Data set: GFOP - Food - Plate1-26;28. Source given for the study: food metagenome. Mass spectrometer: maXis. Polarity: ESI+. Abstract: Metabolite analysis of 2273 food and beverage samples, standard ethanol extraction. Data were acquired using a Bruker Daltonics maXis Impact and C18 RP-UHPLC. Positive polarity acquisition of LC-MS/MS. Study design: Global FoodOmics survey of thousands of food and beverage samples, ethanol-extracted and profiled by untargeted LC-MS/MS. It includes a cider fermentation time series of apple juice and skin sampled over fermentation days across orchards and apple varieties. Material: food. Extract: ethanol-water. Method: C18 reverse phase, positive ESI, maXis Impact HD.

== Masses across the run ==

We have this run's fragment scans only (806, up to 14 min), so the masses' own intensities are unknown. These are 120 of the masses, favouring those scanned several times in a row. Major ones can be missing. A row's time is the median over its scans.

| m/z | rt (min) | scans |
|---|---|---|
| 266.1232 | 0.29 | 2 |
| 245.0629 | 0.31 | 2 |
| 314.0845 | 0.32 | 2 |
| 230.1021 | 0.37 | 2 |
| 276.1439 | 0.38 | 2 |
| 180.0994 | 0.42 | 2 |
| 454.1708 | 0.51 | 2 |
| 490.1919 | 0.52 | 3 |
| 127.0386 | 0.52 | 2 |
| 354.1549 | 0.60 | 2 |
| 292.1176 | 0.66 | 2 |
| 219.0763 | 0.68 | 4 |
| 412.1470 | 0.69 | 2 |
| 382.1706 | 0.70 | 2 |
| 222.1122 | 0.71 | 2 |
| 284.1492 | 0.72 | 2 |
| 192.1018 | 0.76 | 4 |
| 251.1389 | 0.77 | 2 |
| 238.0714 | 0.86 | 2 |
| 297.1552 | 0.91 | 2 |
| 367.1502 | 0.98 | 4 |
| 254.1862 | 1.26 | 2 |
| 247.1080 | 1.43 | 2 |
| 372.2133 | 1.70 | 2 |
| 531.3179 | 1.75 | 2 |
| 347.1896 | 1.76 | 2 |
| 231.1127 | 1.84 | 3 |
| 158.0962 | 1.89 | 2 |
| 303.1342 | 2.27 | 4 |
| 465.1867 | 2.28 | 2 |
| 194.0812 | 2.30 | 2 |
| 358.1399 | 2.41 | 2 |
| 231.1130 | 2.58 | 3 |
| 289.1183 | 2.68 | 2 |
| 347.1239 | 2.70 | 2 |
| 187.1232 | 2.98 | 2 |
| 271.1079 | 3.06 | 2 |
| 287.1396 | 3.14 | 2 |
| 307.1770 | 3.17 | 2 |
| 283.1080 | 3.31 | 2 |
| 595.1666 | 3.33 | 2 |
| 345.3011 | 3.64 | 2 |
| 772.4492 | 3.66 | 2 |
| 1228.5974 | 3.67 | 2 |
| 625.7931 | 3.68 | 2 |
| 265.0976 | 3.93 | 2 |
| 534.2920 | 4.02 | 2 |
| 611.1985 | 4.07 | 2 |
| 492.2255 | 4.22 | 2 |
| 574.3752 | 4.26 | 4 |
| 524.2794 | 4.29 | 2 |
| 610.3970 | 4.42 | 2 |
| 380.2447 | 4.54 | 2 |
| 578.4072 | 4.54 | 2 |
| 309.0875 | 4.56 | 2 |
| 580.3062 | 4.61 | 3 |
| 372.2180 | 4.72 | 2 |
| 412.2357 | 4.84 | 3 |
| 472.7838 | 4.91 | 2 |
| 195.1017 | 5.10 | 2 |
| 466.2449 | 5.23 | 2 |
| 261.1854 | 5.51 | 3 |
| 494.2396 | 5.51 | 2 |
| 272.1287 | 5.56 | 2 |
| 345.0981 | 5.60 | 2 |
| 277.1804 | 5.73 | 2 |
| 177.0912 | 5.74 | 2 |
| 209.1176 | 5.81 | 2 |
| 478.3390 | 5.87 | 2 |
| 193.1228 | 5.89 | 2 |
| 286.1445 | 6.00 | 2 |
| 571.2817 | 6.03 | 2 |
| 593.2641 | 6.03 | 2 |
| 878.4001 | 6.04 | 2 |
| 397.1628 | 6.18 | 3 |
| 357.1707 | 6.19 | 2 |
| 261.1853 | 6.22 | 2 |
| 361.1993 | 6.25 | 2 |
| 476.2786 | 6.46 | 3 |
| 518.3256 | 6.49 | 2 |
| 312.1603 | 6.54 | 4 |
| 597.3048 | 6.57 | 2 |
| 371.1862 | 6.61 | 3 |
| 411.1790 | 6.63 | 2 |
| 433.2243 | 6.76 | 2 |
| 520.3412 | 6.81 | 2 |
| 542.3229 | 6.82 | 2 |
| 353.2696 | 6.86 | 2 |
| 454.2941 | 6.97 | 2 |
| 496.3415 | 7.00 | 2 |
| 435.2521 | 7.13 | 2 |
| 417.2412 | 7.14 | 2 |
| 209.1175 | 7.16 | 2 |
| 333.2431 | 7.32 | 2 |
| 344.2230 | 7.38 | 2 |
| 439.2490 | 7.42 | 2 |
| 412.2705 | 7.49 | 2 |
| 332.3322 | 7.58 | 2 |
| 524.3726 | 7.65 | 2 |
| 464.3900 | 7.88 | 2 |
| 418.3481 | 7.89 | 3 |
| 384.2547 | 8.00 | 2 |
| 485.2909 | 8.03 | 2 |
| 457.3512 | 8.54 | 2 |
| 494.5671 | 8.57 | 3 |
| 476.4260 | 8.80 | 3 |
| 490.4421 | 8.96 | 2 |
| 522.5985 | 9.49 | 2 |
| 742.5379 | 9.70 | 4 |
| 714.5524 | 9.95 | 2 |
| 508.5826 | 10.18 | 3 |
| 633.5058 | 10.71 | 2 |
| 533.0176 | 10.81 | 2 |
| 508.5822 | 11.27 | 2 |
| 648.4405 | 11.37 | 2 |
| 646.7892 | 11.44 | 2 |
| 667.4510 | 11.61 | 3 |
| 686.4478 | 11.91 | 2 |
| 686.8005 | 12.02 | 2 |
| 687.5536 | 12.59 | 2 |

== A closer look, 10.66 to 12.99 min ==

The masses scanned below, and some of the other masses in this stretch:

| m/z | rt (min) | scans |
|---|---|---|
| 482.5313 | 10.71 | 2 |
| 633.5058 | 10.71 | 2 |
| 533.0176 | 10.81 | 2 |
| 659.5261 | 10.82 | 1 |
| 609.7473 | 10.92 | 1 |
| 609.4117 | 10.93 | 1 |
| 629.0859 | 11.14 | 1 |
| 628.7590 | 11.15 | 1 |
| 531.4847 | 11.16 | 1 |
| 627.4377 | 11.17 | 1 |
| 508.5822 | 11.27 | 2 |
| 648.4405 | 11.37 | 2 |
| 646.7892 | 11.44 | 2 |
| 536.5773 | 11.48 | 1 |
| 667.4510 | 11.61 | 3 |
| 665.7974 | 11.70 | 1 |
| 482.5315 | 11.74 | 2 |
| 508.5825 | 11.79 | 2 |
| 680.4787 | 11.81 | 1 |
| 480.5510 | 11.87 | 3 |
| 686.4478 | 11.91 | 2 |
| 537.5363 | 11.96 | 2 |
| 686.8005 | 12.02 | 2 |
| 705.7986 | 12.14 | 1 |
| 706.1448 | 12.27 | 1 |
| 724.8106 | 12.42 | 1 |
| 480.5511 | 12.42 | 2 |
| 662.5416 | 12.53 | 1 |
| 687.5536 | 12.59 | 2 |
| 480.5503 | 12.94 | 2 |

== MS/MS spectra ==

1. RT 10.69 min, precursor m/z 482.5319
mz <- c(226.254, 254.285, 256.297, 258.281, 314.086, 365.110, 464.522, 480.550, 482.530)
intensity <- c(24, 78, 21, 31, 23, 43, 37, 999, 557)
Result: Reads as inorganic or metal-containing ion.

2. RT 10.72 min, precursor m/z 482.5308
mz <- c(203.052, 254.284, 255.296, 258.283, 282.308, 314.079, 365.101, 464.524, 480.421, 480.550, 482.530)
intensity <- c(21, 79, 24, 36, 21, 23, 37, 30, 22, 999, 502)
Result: Reads as inorganic or metal-containing ion.

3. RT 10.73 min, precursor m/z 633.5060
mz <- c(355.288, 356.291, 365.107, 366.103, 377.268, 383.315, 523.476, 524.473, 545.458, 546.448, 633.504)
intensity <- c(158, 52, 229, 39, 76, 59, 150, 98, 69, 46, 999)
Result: The ion is C37H70NaO6+. This scan alone may not settle the call.

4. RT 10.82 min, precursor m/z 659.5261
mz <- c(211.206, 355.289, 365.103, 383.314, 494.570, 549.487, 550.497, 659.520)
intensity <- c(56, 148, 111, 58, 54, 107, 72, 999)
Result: Ion formula probably C39H72NaO6+. This scan alone may not settle the call.

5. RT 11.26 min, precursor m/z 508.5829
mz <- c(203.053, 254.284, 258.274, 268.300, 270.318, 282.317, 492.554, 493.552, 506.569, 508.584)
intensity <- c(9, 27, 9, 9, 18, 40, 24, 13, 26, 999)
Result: Ion formula probably C35H74N+. This scan alone may not settle the call.

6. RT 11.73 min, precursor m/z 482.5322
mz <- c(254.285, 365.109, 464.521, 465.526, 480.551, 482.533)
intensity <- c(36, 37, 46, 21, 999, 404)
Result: Reads as inorganic or metal-containing ion.

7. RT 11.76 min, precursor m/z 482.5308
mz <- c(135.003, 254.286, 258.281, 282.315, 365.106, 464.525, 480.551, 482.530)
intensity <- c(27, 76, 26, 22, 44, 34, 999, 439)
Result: Reads as inorganic or metal-containing ion.

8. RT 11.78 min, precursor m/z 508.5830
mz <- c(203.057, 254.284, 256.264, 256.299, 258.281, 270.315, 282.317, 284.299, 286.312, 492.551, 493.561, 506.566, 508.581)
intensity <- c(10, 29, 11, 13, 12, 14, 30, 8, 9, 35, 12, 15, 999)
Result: The ion is C35H74N+. This scan alone may not settle the call.

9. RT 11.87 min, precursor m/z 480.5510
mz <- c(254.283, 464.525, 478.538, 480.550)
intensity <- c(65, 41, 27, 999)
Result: Ion formula probably C33H70N+. This scan alone may not settle the call.

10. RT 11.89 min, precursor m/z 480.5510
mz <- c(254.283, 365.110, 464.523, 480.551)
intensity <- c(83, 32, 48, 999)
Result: Ion formula probably C33H70N+. This scan alone may not settle the call.

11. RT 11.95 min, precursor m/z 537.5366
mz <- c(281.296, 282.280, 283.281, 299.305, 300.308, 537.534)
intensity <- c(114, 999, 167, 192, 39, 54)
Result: [M+H]+ of C34H68N2O2; a weak lead is N-[2-(hexadecanoylamino)ethyl]hexadecanamide, CCCCCCCCCCCCCCCC(=O)NCCNC(=O)CCCCCCCCCCCCCCC or something close to it.
Peaks: 282.280: C18H36NO+ | 299.305: C18H39N2O+ | 537.534: precursor

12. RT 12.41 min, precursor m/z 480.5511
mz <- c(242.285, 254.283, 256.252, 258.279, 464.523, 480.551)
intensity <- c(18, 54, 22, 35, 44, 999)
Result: Ion formula probably C33H70N+.

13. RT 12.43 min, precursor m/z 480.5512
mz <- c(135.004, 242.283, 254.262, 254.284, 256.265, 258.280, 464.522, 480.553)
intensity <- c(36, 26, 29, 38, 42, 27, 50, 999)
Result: Ion formula probably C33H70N+. This scan alone may not settle the call.

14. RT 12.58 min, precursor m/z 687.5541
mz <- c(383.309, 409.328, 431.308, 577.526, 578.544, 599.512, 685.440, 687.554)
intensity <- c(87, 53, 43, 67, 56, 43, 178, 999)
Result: The ion is C41H76NaO6+. This scan alone may not settle the call.

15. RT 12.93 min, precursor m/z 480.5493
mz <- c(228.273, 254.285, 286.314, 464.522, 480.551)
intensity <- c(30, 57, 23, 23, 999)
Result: Ion formula probably C33H70N+. This scan alone may not settle the call.

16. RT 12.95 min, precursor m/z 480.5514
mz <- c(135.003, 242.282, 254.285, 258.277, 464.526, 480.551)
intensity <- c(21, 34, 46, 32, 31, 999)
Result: Ion formula probably C33H70N+.

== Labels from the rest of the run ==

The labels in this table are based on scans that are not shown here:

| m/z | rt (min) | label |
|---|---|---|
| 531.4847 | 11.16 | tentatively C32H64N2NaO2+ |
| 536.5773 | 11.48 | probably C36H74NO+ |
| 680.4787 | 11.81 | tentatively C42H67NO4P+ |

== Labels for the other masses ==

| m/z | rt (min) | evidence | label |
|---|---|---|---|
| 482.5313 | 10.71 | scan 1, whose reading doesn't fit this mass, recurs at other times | unassigned (perhaps background, or a peak's tail) |
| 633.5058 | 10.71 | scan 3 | probably C37H70NaO6+ |
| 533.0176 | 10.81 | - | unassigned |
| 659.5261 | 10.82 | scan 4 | tentatively C39H72NaO6+ |
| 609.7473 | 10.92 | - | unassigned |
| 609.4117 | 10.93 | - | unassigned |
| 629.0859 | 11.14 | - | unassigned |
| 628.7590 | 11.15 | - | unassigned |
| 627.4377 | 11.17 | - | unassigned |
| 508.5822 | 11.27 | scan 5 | tentatively C35H74N+ |
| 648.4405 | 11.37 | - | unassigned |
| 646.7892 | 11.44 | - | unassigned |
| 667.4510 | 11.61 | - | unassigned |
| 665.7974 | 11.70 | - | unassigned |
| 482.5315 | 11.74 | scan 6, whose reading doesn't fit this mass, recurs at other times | unassigned (perhaps background, or a peak's tail) |
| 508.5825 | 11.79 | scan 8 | probably C35H74N+ |
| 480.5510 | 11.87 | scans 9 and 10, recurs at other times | tentatively C33H70N+ (perhaps background, or a peak's tail) |
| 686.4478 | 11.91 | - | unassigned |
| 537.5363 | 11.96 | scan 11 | tentatively N-[2-(hexadecanoylamino)ethyl]hexadecanamide or an isomer, C34H68N2O2 [M+H]+, usually a lab contaminant |
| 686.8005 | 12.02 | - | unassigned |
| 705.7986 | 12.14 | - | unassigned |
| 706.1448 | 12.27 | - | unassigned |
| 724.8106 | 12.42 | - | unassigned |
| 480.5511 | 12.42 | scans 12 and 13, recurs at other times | tentatively C33H70N+ (perhaps background, or a peak's tail) |
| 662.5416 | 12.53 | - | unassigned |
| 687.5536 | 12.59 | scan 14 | probably C41H76NaO6+ |
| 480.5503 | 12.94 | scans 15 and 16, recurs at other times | tentatively C33H70N+ (perhaps background, or a peak's tail) |